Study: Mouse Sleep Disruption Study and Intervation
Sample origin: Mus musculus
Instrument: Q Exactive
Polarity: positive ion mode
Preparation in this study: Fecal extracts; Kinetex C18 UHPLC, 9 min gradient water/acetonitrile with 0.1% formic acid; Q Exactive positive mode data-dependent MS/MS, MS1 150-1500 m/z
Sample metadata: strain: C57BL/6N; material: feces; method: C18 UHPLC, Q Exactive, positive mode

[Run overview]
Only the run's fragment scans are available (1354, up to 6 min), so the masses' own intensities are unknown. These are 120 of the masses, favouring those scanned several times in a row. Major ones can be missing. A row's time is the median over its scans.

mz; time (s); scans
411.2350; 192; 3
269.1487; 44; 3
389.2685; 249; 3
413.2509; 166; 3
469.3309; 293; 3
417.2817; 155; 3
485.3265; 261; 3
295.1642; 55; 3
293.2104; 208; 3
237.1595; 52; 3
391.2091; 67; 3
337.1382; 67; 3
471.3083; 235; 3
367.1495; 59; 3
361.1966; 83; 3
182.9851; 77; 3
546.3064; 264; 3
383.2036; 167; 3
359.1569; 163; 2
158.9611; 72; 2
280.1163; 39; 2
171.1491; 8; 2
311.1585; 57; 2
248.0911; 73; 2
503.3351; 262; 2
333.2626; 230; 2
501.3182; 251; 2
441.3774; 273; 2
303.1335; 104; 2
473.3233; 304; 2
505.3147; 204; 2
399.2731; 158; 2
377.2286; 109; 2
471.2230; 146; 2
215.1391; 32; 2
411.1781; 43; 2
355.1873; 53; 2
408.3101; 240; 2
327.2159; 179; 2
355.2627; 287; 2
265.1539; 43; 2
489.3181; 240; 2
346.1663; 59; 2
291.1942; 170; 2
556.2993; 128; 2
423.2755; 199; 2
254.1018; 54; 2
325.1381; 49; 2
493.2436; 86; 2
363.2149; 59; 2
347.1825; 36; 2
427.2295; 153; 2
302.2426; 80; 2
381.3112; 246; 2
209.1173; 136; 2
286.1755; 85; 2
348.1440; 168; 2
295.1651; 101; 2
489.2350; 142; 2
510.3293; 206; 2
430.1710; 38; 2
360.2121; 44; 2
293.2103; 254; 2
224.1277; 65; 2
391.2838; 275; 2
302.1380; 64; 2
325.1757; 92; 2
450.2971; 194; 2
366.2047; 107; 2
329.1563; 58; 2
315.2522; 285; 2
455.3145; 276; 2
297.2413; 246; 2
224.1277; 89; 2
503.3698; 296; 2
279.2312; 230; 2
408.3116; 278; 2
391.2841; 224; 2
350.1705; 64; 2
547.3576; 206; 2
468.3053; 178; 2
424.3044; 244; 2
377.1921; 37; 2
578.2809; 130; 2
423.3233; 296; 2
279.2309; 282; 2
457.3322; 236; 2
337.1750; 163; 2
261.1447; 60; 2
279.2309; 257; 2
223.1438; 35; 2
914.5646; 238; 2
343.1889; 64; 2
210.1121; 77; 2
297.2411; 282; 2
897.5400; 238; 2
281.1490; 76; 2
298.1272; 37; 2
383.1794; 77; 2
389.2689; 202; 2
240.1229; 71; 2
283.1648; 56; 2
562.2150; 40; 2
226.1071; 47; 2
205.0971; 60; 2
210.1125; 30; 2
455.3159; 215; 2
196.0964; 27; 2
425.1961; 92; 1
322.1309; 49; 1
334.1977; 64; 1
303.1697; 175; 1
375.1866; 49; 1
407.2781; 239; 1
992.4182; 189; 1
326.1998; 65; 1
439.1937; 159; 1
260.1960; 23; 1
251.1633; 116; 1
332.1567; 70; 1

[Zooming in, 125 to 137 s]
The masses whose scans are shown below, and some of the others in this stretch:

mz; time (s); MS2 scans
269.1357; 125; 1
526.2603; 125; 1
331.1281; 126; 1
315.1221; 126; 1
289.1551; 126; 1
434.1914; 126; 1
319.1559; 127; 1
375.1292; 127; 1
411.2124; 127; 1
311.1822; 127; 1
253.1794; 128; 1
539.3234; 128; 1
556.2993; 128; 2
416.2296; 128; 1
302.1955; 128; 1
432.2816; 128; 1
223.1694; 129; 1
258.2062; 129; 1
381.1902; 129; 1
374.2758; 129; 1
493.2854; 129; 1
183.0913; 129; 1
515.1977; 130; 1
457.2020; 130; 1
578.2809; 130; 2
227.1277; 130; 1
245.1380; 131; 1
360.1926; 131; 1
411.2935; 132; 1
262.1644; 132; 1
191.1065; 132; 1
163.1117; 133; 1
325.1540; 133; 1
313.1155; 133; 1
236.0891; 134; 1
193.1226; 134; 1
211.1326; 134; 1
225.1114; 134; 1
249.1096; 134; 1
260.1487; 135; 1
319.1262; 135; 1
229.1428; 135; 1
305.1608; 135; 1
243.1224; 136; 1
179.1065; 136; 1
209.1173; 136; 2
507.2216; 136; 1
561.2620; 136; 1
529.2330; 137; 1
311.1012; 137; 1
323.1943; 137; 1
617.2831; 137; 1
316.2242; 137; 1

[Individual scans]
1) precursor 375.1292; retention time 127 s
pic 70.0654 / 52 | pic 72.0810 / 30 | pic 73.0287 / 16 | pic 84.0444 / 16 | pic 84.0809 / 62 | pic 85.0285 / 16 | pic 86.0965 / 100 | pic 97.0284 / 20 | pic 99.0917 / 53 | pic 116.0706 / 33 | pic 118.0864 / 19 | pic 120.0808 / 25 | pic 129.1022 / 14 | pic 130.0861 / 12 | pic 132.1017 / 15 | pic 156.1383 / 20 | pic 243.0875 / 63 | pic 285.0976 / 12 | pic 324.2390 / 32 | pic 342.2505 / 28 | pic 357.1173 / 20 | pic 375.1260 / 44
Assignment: Best ion formula, uncertain: C17H19N4O6+. (p = 0.56).
Fragment ions:
  375.1260: precursor
  357.1173: C17H17N4O5+ loss of H2O
  285.0976: C14H13N4O3+ loss of C3H6O3
  243.0875: C12H11N4O2+
  129.1022: C6H13N2O+
  120.0808: C8H10N+
  118.0864: C5H12NO2+
  116.0706: C5H10NO2+
  99.0917: C5H11N2+
  97.0284: C5H5O2+
  86.0965: C5H12N+
  85.0285: C4H5O2+
  84.0809: C5H10N+
  84.0444: C4H6NO+
  73.0287: C3H5O2+
  72.0810: C4H10N+
  70.0654: C4H8N+
Ranked candidates for C17H18N4O6 [M+H]+:
  0.26 Vitamin B2 aldehyde, Cc1cc2nc3c(=O)[nH]c(=O)nc-3n(CC(O)C(O)C(O)C=O)c2cc1C
  0.04 Cc1cc2nc3c(=O)[nH]c(=O)nc-3n(CC3OC(O)C(O)C3O)c2cc1C
  0.70 not listed

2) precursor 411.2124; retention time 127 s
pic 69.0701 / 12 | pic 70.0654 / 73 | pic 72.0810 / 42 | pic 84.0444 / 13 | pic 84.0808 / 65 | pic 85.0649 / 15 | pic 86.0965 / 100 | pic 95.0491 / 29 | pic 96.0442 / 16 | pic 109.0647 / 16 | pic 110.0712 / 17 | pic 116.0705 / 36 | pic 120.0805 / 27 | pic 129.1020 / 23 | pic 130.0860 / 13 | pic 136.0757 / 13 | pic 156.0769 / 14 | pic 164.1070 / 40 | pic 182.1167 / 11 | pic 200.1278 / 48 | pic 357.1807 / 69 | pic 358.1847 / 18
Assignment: Ion C20H31N2O7+, likely [M+H]+ of C20H30N2O7; structure open. A better scan would help confirm this. (p = 0.73).
Fragment ions:
  357.1807: C20H25N2O4+ loss of 3 H2O
  200.1278: C10H18NO3+
  182.1167: C10H16NO2+
  164.1070: C10H14NO+
  136.0757: C8H10NO+
  129.1020: C6H13N2O+
  120.0805: C8H10N+
  116.0705: C5H10NO2+
  109.0647: C7H9O+
  96.0442: C5H6NO+
  95.0491: C6H7O+
  86.0965: C5H12N+
  85.0649: C5H9O+
  84.0808: C5H10N+
  84.0444: C4H6NO+
  72.0810: C4H10N+
  70.0654: C4H8N+
  69.0701: C5H9+

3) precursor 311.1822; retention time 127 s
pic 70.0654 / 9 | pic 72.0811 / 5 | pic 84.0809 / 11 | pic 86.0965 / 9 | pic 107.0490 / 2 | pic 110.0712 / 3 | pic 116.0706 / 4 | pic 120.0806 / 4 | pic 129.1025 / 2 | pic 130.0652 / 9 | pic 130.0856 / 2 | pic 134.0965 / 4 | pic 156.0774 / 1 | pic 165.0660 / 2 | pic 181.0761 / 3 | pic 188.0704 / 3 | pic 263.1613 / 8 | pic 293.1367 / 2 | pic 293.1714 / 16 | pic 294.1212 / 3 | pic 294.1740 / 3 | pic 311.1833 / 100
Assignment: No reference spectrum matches. Candidate ion formulas, none certain: C13H23N6O3+ 0.84; C12H27N2O7+ 0.09. Top candidate: [M+H]+ of C13H22N6O3. Assuming C13H23N6O3+: fragments: 293.1714 C13H21N6O2+, 263.1613 C12H19N6O+, 165.0660 C8H9N2O2+, 156.0774 C6H10N3O2+, 134.0965 C9H12N+, 130.0652 C9H8N+, 129.1025 C6H13N2O+, 120.0806 C8H10N+, 116.0706 C5H10NO2+, 110.0712 C5H8N3+, 107.0490 C7H7O+, 86.0965 C5H12N+, 84.0809 C5H10N+, 72.0811 C4H10N+, 70.0654 C4H8N+. Losses from the precursor: H2O to 293.1714.

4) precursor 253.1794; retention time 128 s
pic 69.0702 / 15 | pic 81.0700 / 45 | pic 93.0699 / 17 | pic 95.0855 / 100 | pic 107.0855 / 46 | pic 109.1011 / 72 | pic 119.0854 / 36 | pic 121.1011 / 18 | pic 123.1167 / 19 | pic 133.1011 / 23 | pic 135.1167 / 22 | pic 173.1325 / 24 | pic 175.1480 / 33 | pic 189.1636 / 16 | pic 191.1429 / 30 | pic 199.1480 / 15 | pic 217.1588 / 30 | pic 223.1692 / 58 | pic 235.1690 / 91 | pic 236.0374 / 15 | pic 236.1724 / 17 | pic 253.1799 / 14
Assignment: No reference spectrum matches. No confident formula. Losses from the precursor: H2O to 235.1690, CH2O to 223.1692, 2 H2O to 217.1588, CH2O2 + H2O to 189.1636. Low-mass fragments fit 135.1167 C10H15+, 133.1011 C10H13+, 123.1167 C9H15+, 121.1011 C9H13+, 119.0854 C9H11+, 109.1011 C8H13+, 107.0855 C8H11+, 95.0855 C7H11+, 93.0699 C7H9+, 81.0700 C6H9+, 69.0702 C5H9+.

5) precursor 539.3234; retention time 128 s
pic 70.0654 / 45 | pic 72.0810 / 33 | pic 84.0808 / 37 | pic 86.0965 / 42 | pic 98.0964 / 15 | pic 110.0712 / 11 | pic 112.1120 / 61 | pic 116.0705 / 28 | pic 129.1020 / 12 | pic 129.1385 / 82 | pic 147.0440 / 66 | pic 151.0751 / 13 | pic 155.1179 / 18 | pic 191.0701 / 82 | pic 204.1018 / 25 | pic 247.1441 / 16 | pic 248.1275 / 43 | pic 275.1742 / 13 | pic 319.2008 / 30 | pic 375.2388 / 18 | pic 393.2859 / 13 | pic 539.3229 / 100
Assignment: Ion C30H43N4O5+, likely [M+H]+ of C30H42N4O5; structure open. (p = 0.81).
Fragment ions:
  539.3229: precursor
  393.2859: C21H37N4O3+
  375.2388: C20H31N4O3+
  319.2008: C18H27N2O3+
  275.1742: C16H23N2O2+
  248.1275: C14H18NO3+
  247.1441: C14H19N2O2+
  204.1018: C12H14NO2+
  191.0701: C11H11O3+
  155.1179: C8H15N2O+
  151.0751: C9H11O2+
  147.0440: C9H7O2+
  129.1385: C7H17N2+
  129.1020: C6H13N2O+
  116.0705: C5H10NO2+
  112.1120: C7H14N+
  110.0712: C5H8N3+
  98.0964: C6H12N+
  86.0965: C5H12N+
  84.0808: C5H10N+
  72.0810: C4H10N+
  70.0654: C4H8N+
Ranked candidates for C30H42N4O5 [M+H]+:
  0.11 COc1ccc(C=CC(=O)N2CCCCNCCCNC(c3ccc(O)cc3)CC(=O)NCCC2)cc1OC (in silico)
  0.89 not listed

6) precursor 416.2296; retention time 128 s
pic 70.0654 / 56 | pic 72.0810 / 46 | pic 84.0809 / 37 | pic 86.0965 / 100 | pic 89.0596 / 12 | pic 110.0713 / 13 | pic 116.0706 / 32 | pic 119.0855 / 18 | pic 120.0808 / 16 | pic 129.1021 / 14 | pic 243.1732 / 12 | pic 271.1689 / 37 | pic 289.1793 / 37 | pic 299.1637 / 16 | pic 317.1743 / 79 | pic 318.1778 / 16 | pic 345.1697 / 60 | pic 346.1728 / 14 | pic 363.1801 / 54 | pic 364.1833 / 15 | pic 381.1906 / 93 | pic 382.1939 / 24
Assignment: The ion is C20H34NO8+. (p = 0.92).
Fragment ions:
  381.1906: C20H29O7+ loss of H2O + NH3
  363.1801: C20H27O6+ loss of 2 H2O + NH3
  345.1697: C20H25O5+
  317.1743: C19H25O4+
  299.1637: C19H23O3+
  289.1793: C18H25O3+
  271.1689: C18H23O2+
  243.1732: C17H23O+
  119.0855: C9H11+
  89.0596: C4H9O2+

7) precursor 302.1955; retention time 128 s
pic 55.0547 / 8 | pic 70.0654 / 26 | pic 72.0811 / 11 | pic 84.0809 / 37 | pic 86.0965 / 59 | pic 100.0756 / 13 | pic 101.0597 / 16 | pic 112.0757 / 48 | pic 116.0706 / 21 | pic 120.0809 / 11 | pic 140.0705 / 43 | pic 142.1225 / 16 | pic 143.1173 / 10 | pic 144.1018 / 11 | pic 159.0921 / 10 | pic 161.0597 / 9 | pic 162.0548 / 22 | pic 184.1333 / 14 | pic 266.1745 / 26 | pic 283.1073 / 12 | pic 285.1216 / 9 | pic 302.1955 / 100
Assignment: Ion C15H28NO5+, likely [M+H]+ of C15H27NO5; structure open. A better scan would help confirm this. (p = 0.80).
Fragment ions:
  302.1955: precursor
  266.1745: C15H24NO3+ loss of 2 H2O
  184.1333: C10H18NO2+
  162.0548: C9H8NO2+
  161.0597: C10H9O2+
  144.1018: C7H14NO2+
  142.1225: C8H16NO+
  140.0705: C7H10NO2+
  120.0809: C8H10N+
  116.0706: C5H10NO2+
  112.0757: C6H10NO+
  101.0597: C5H9O2+
  100.0756: C5H10NO+
  86.0965: C5H12N+
  84.0809: C5H10N+
  72.0811: C4H10N+
  70.0654: C4H8N+
  55.0547: C4H7+

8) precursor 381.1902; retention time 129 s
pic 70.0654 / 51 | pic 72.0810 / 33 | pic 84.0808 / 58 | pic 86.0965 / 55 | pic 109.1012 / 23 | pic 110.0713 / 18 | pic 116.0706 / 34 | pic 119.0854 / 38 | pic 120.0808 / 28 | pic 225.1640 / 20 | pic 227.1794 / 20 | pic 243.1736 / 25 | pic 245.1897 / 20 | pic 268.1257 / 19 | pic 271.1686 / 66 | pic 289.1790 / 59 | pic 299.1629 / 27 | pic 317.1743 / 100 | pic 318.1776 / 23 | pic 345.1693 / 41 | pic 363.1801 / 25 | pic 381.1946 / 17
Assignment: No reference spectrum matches. Candidate ion formulas, none certain: C21H25N4O3+ 0.08. Losses from the precursor: H2O to 363.1801, 2 H2O to 345.1693, CH2O2 + H2O to 317.1743. Low-mass fragments fit 120.0808 C8H10N+, 119.0854 C9H11+, 116.0706 C5H10NO2+, 109.1012 C8H13+, 86.0965 C5H12N+, 84.0808 C5H10N+, 72.0810 C4H10N+, 70.0654 C4H8N+. Often a marker: 120.0808 (phenylalanine immonium), 86.0965 (leucine or isoleucine immonium), 84.0808 (lysine or pipecolate immonium); isomers are possible.

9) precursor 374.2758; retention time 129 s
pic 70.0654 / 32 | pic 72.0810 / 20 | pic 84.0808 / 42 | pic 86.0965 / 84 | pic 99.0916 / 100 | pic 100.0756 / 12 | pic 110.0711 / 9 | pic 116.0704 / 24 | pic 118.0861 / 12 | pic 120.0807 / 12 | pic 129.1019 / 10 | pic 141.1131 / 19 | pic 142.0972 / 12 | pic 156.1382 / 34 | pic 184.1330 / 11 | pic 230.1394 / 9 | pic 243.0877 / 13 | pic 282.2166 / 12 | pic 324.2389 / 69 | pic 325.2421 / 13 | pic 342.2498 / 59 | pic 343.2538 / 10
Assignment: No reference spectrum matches. Candidate ion formulas, none certain: C17H36N5O4+ 0.17. Losses from the precursor: CH4O to 342.2498. Low-mass fragments fit 142.0972 C6H12N3O+, 141.1131 C6H13N4+, 120.0807 C8H10N+, 118.0861 C5H12NO2+, 116.0704 C5H10NO2+, 99.0916 C5H11N2+, 86.0965 C5H12N+, 84.0808 C5H10N+, 72.0810 C4H10N+, 70.0654 C4H8N+. Often a marker: 86.0965 (leucine or isoleucine immonium), 84.0808 (lysine or pipecolate immonium), 70.0654 (proline immonium); isomers are possible.

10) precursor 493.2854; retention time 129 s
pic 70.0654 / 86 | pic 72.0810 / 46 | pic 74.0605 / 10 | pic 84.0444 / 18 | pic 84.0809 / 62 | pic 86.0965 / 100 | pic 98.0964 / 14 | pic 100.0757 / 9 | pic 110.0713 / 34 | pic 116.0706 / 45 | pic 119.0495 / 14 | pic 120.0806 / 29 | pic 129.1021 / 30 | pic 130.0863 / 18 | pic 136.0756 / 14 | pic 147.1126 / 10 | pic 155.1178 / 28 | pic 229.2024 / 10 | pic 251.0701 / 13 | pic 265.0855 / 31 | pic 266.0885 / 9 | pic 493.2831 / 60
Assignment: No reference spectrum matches. No confident formula. Low-mass fragments fit 147.1126 C6H15N2O2+, 120.0806 C8H10N+, 116.0706 C5H10NO2+, 98.0964 C6H12N+, 86.0965 C5H12N+, 84.0809 C5H10N+, 84.0444 C4H6NO+, 74.0605 C3H8NO+, 72.0810 C4H10N+, 70.0654 C4H8N+. Often a marker: 120.0806 (phenylalanine immonium), 86.0965 (leucine or isoleucine immonium), 84.0809 (lysine or pipecolate immonium); isomers are possible.

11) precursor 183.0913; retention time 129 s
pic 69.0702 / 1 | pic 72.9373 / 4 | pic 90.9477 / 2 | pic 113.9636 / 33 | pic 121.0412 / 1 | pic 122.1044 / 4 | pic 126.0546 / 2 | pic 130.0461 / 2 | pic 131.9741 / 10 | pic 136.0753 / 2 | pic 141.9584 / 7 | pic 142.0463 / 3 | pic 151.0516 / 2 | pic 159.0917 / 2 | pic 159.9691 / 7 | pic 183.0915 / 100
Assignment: Best ion formula, uncertain: C12H11N2+. The call may need more than this one scan.

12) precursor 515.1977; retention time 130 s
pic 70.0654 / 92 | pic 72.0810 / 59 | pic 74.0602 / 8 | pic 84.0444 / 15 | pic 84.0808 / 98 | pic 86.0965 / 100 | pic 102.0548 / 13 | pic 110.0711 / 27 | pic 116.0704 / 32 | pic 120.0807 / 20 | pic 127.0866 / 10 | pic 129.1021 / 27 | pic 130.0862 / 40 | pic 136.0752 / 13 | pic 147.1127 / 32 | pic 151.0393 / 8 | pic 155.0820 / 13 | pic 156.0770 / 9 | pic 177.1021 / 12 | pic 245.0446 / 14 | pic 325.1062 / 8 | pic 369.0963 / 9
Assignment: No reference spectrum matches. No confident formula. Low-mass fragments fit 147.1127 C6H15N2O2+, 120.0807 C8H10N+, 116.0704 C5H10NO2+, 102.0548 C4H8NO2+, 86.0965 C5H12N+, 84.0808 C5H10N+, 84.0444 C4H6NO+, 74.0602 C3H8NO+, 72.0810 C4H10N+, 70.0654 C4H8N+. Often a marker: 120.0807 (phenylalanine immonium), 86.0965 (leucine or isoleucine immonium), 84.0808 (lysine or pipecolate immonium); isomers are possible.

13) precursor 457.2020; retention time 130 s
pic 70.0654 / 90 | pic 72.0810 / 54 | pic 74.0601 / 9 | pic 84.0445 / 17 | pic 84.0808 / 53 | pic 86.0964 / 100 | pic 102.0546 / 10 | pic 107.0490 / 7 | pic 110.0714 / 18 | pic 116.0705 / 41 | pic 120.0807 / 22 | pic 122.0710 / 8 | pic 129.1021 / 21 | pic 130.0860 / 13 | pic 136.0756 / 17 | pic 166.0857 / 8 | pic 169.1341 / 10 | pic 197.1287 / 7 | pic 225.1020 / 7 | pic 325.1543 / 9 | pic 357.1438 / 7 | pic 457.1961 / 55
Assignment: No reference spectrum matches. No confident formula. Low-mass fragments fit 169.1341 C9H17N2O+, 120.0807 C8H10N+, 116.0705 C5H10NO2+, 102.0546 C4H8NO2+, 86.0964 C5H12N+, 84.0808 C5H10N+, 84.0445 C4H6NO+, 74.0601 C3H8NO+, 72.0810 C4H10N+, 70.0654 C4H8N+. Often a marker: 120.0807 (phenylalanine immonium), 86.0964 (leucine or isoleucine immonium), 84.0808 (lysine or pipecolate immonium); isomers are possible.

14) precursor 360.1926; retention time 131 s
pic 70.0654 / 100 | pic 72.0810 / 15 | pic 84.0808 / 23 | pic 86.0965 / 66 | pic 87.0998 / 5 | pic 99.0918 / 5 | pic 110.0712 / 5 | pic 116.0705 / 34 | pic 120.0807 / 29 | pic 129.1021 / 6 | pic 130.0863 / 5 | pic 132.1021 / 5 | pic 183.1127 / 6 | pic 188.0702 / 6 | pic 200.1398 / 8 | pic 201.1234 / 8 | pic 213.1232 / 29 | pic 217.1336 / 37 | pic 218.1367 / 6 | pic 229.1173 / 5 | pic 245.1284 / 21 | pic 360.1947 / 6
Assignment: Tentatively Phe-Pro-Pro, NC(Cc1ccccc1)C(=O)N1CCCC1C(=O)N1CCCC1C(=O)O or a related isomer (C19H25N3O4, [M+H]+). (p = 0.69). Likely class: Polypeptides.
Fragment ions:
  360.1947: precursor
  245.1284: C14H17N2O2+
  229.1173: C10H17N2O4+
  217.1336: C13H17N2O+
  213.1232: C10H17N2O3+
  201.1234: C9H17N2O3+
  200.1398: C9H18N3O2+
  188.0702: C11H10NO2+
  183.1127: C9H15N2O2+
  132.1021: C6H14NO2+
  129.1021: C6H13N2O+
  120.0807: C8H10N+
  116.0705: C5H10NO2+
  110.0712: C5H8N3+
  99.0918: C5H11N2+
  86.0965: C5H12N+
  84.0808: C5H10N+
  72.0810: C4H10N+
  70.0654: C4H8N+

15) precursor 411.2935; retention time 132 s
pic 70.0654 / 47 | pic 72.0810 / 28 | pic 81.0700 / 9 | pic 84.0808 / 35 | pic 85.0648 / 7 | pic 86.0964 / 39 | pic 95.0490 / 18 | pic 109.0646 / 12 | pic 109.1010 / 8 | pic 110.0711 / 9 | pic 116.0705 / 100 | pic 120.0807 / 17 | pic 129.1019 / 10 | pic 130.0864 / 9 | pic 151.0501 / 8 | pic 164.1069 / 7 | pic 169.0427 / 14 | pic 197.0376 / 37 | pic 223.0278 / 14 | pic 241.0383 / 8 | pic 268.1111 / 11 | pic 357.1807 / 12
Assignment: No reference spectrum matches. No confident formula. Low-mass fragments fit 120.0807 C8H10N+, 116.0705 C5H10NO2+, 109.1010 C8H13+, 86.0964 C5H12N+, 84.0808 C5H10N+, 81.0700 C6H9+, 72.0810 C4H10N+, 70.0654 C4H8N+. Often a marker: 120.0807 (phenylalanine immonium), 86.0964 (leucine or isoleucine immonium), 84.0808 (lysine or pipecolate immonium); isomers are possible.

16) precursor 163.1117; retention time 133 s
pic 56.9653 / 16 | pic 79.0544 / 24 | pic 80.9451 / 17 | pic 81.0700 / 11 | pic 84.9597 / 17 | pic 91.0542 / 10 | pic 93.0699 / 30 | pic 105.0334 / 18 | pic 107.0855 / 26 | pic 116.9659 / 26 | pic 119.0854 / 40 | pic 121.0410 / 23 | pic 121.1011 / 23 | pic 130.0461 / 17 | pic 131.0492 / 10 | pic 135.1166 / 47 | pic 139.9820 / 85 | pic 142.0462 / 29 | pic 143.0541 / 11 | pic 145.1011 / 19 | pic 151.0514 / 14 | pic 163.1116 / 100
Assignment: The ion is C11H15O+. (p = 1.00).
Fragment ions:
  163.1116: precursor
  145.1011: C11H13+ loss of H2O
  135.1166: C10H15+ loss of CO
  121.1011: C9H13+ loss of C2H2O
  119.0854: C9H11+ loss of C2H4O
  107.0855: C8H11+ loss of C3H4O
  105.0334: C7H5O+ loss of C4H10
  93.0699: C7H9+ loss of C4H6O
  91.0542: C7H7+ loss of C4H8O
  81.0700: C6H9+ loss of C5H6O
  79.0544: C6H7+ loss of C5H8O

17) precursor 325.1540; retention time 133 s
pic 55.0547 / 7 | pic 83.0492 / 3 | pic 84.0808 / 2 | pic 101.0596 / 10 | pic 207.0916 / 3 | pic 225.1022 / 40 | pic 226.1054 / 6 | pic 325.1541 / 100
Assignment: Best formula C19H20N2O3 as [M+H]+; not identified further.
Fragment ions:
  325.1541: precursor
  225.1022: C14H13N2O+
  207.0916: C14H11N2+
  101.0596: C5H9O2+
  84.0808: C5H10N+
  83.0492: C5H7O+
  55.0547: C4H7+

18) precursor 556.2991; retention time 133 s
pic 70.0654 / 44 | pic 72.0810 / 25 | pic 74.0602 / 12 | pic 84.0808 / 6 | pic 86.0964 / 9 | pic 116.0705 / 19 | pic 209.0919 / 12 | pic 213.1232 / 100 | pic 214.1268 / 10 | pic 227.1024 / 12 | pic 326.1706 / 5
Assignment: Ion C25H42N5O9+, likely [M+H]+ of C25H41N5O9; structure open. (p = 0.99). Likely class: Polypeptides.
Fragment ions:
  326.1706: C15H24N3O5+
  227.1024: C10H15N2O4+
  213.1232: C10H17N2O3+
  209.0919: C10H13N2O3+
  116.0705: C5H10NO2+
  86.0964: C5H12N+
  84.0808: C5H10N+
  74.0602: C3H8NO+
  72.0810: C4H10N+
  70.0654: C4H8N+
Ranked candidates for C25H41N5O9 [M+H]+:
  0.20 CC(=O)NC(C(=O)NC(C(=O)NC(C(=O)N1CCCC1C(=O)N1CCCC1C(=O)O)C(C)C)C(C)O)C(C)O (in silico)
  0.80 not listed

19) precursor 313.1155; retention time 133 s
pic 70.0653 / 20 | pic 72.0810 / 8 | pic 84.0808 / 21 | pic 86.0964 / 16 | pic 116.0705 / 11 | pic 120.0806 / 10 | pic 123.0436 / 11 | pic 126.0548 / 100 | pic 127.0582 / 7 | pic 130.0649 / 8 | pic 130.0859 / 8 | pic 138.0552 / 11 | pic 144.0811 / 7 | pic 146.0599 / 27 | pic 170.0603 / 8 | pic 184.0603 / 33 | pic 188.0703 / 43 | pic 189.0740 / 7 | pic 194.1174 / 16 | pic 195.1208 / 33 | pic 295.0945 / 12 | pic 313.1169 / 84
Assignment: Ion C17H17N2O4+, likely [M+H]+ of C17H16N2O4; structure open. (p = 0.97).
Fragment ions:
  313.1169: precursor
  188.0703: C11H10NO2+
  184.0603: C8H10NO4+
  170.0603: C11H8NO+
  146.0599: C9H8NO+
  144.0811: C10H10N+
  138.0552: C7H8NO2+
  130.0649: C9H8N+
  126.0548: C6H8NO2+
  123.0436: C7H7O2+
  120.0806: C8H10N+
  116.0705: C5H10NO2+
  84.0808: C5H10N+
  72.0810: C4H10N+
  70.0653: C4H8N+
Ranked candidates for C17H16N2O4 [M+H]+:
  0.50 Calipyridone C, Cc1cc(O)cc(=O)n1C(Cc1c[nH]c2ccccc12)C(=O)O
  0.03 2-(2,6-dihydroxyanilino)-3-(1H-indol-3-yl)propanoic acid, O=C(O)C(Cc1c[nH]c2ccccc12)Nc1c(O)cccc1O
  0.47 not listed

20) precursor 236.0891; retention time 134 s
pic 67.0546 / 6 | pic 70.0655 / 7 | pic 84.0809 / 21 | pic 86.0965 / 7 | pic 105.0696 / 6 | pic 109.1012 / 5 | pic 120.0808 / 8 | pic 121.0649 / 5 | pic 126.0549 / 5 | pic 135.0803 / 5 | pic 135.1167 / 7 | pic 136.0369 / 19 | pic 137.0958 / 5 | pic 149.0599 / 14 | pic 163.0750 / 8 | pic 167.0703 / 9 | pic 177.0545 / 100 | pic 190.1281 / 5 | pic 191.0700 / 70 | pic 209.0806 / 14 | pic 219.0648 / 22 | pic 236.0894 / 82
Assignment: Best ion formula, uncertain: C10H15NNaO4+. (p = 0.70).
Fragment ions:
  236.0894: precursor
  177.0545: C10H9O3+
  167.0703: C9H11O3+ loss of CH4NNaO
  163.0750: C10H11O2+
  149.0599: C9H9O2+
  137.0958: C9H13O+ loss of CH2NNaO3
  136.0369: C5H7NNaO2+
  135.0803: C9H11O+
  126.0549: C6H8NO2+
  121.0649: C8H9O+
  120.0808: C8H10N+
  109.1012: C8H13+
  105.0696: C8H9+
  86.0965: C5H12N+
  84.0809: C5H10N+
  70.0655: C4H8N+
  67.0546: C5H7+

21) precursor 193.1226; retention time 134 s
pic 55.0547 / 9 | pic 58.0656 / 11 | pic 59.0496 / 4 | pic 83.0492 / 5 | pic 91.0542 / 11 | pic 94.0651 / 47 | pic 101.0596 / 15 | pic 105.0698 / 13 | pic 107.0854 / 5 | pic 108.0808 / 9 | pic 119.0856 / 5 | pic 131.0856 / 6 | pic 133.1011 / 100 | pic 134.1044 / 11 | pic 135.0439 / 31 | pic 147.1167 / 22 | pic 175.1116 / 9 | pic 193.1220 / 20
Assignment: Ion C12H17O2+, likely [M+H]+ of C12H16O2; structure open. (p = 0.85).
Fragment ions:
  193.1220: precursor
  175.1116: C12H15O+ loss of H2O
  147.1167: C11H15+ loss of CH2O2
  135.0439: C8H7O2+ loss of C4H10
  133.1011: C10H13+ loss of C2H4O2
  131.0856: C10H11+ loss of C2H6O2
  119.0856: C9H11+ loss of C3H6O2
  107.0854: C8H11+ loss of C4H6O2
  105.0698: C8H9+ loss of C4H8O2
  101.0596: C5H9O2+ loss of C7H8
  91.0542: C7H7+
  83.0492: C5H7O+
  59.0496: C3H7O+
  55.0547: C4H7+

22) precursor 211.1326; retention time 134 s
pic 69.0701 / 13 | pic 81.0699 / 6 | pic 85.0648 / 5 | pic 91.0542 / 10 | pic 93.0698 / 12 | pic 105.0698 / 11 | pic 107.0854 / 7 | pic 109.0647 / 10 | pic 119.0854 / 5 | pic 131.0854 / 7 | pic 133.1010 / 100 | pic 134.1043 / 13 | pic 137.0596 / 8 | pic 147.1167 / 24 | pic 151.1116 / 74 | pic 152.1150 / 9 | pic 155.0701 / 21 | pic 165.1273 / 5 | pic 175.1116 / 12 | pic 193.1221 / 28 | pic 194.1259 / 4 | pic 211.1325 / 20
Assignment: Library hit: Jasmonic acid; C12H18O3; [M+H]+; C1CC(=O)C(CC=CCC)C1CC(=O)O. Compound class: Fatty Acyls.
Fragment ions:
  211.1325: precursor
  193.1221: C12H17O2+ loss of H2O
  175.1116: C12H15O+ loss of 2 H2O
  165.1273: C11H17O+ loss of CH2O2
  155.0701: C8H11O3+ (piece *CC1C(=O)CCC1CC(=O)O)
  151.1116: C10H15O+ (piece *C1CCC(=O)C1CC=CCC)
  147.1167: C11H15+ loss of CH2O2 + H2O
  137.0596: C8H9O2+ loss of C4H10O
  133.1010: C10H13+ loss of C2H6O3
  131.0854: C10H11+
  119.0854: C9H11+ loss of C3H8O3
  109.0647: C7H9O+
  107.0854: C8H11+
  105.0698: C8H9+
  93.0698: C7H9+
  91.0542: C7H7+
  85.0648: C5H9O+
  81.0699: C6H9+
  69.0701: C5H9+ (piece *CC=CCC)

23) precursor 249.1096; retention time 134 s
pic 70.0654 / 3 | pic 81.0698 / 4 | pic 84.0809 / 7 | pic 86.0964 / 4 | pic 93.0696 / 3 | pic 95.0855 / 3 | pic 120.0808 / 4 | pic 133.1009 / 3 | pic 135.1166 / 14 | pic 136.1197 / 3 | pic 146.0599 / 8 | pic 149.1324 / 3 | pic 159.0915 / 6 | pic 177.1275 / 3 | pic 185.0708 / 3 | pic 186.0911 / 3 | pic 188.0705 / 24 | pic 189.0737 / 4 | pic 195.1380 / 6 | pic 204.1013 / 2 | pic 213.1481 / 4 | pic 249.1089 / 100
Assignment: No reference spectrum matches. No confident formula. Low-mass fragments fit 159.0915 C10H11N2+, 149.1324 C11H17+, 135.1166 C10H15+, 133.1009 C10H13+, 120.0808 C8H10N+, 95.0855 C7H11+, 93.0696 C7H9+, 86.0964 C5H12N+, 84.0809 C5H10N+, 81.0698 C6H9+, 70.0654 C4H8N+. Often a marker: 159.0915 (tryptophan immonium), 120.0808 (phenylalanine immonium), 84.0809 (lysine or pipecolate immonium); isomers are possible.

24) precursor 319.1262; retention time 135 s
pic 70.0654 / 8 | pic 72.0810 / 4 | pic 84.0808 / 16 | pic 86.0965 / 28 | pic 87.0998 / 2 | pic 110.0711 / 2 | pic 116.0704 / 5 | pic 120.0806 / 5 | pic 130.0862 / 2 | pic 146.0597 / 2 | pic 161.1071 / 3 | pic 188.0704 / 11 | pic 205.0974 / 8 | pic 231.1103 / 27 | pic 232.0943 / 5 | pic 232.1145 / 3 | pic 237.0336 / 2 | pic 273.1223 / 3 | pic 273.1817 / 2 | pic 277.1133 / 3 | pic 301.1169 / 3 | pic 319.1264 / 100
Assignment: Best ion formula, uncertain: C14H20N2NaO5+. (p = 0.59).
Fragment ions:
  319.1264: precursor
  301.1169: C14H18N2NaO4+ loss of H2O
  273.1223: C13H18N2NaO3+ loss of CH2O2
  232.0943: C11H15NNaO3+ loss of C3H5NO2
  231.1103: C11H16N2NaO2+ loss of C3H4O3
  205.0974: C11H13N2O2+
  188.0704: C11H10NO2+
  161.1071: C10H13N2+
  146.0597: C9H8NO+
  120.0806: C8H10N+
  116.0704: C5H10NO2+
  86.0965: C5H12N+
  84.0808: C5H10N+
  72.0810: C4H10N+
  70.0654: C4H8N+

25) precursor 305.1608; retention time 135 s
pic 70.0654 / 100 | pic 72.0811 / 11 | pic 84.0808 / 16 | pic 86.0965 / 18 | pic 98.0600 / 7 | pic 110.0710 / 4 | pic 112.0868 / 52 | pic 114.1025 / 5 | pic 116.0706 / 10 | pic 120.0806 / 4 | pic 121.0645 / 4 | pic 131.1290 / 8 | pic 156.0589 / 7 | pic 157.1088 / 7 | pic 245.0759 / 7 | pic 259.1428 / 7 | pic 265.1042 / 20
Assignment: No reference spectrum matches. Candidate ion formulas, none certain: C15H21N4O3+ 0.33. Low-mass fragments fit 131.1290 C5H15N4+, 116.0706 C5H10NO2+, 86.0965 C5H12N+, 84.0808 C5H10N+, 72.0811 C4H10N+, 70.0654 C4H8N+. Often a marker: 84.0808 (lysine or pipecolate immonium), 70.0654 (proline immonium); isomers are possible.

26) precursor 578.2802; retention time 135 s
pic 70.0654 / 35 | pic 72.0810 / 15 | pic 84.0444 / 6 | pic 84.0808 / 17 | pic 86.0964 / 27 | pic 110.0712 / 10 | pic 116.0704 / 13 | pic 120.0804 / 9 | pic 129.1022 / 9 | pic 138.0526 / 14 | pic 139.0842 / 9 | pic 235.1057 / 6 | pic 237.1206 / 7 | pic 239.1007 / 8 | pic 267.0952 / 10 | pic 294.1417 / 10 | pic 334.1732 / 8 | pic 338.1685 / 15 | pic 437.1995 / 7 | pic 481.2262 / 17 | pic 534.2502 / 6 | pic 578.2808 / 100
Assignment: Appears at about the same time as scan 18, and together they fit one molecule, C25H41N5O9, as [M+H]+ there and [M+Na]+ here. So this ion is probably C25H41N5NaO9+.
Fragment ions:
  578.2808: precursor
  534.2502: C23H37N5NaO8+ loss of C2H4O
  437.1995: C18H30N4NaO7+
  267.0952: C10H16N2NaO5+
  239.1007: C9H16N2NaO4+
  235.1057: C10H16N2NaO3+
  139.0842: C5H12N2NaO+
  138.0526: C5H9NNaO2+
  129.1022: C6H13N2O+
  120.0804: C8H10N+
  116.0704: C5H10NO2+
  110.0712: C5H8N3+
  86.0964: C5H12N+
  84.0808: C5H10N+
  84.0444: C4H6NO+
  72.0810: C4H10N+
  70.0654: C4H8N+

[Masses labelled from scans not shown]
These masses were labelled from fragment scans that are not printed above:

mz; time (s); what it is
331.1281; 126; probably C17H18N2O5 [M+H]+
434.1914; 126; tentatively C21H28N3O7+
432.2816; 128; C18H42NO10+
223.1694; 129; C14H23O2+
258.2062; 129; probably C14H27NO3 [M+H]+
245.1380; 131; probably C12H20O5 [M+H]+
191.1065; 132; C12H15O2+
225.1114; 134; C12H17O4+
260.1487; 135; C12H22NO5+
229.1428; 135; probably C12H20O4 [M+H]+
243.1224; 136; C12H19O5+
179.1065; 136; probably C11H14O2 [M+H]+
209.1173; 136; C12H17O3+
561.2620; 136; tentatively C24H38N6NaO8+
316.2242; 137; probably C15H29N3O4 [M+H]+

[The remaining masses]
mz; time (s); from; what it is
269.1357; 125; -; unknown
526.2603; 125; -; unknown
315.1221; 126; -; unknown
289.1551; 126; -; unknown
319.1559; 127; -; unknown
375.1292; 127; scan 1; tentatively C17H19N4O6+
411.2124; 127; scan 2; probably C20H30N2O7 [M+H]+
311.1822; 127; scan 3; unknown
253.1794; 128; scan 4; unknown
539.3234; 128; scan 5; probably C30H42N4O5 [M+H]+
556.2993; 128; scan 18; probably C25H41N5O9 [M+H]+
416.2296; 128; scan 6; C20H34NO8+
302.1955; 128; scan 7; probably C15H27NO5 [M+H]+
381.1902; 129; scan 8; unknown
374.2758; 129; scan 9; unknown
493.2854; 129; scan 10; unknown
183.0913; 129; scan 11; tentatively C12H11N2+
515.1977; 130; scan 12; unknown
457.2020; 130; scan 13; unknown
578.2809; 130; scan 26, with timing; probably [M+Na]+ of the molecule that gives 556.2993 (C25H41N5O9)
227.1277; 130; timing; probably [M+H-H2O]+ of the molecule that gives 245.1380 (C12H20O5)
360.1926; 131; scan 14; tentatively Phe-Pro-Pro or an isomer, C19H25N3O4 [M+H]+
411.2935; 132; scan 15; unknown
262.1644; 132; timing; probably [M+NH4]+ of the molecule that gives 245.1380 (C12H20O5)
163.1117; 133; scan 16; C11H15O+
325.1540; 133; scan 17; probably C19H20N2O3 [M+H]+
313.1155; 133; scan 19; probably C17H16N2O4 [M+H]+
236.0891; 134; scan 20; tentatively C10H15NNaO4+
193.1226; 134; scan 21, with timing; probably [M+H-H2O]+ of the molecule that gives 211.1326 (putatively Jasmonic acid)
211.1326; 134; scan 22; putatively Jasmonic acid, C12H18O3 [M+H]+
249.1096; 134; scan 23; unknown
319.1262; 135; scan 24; tentatively C14H20N2NaO5+
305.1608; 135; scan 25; unknown
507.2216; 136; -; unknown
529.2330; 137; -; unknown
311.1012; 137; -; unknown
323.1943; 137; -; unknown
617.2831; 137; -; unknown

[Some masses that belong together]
- At 128 s, 2 masses probably come from one molecule, C25H41N5O9: 556.2993 [M+H]+ and 578.2809 [M+Na]+.
- At 131 s, 3 masses probably come from one molecule, C12H20O5: 245.1380 [M+H]+, 262.1644 [M+NH4]+ and 227.1277 [M+H-H2O]+.
- At 134 s, 2 masses probably come from one molecule, putatively Jasmonic acid (C12H18O3): 211.1326 [M+H]+ and 193.1226 [M+H-H2O]+.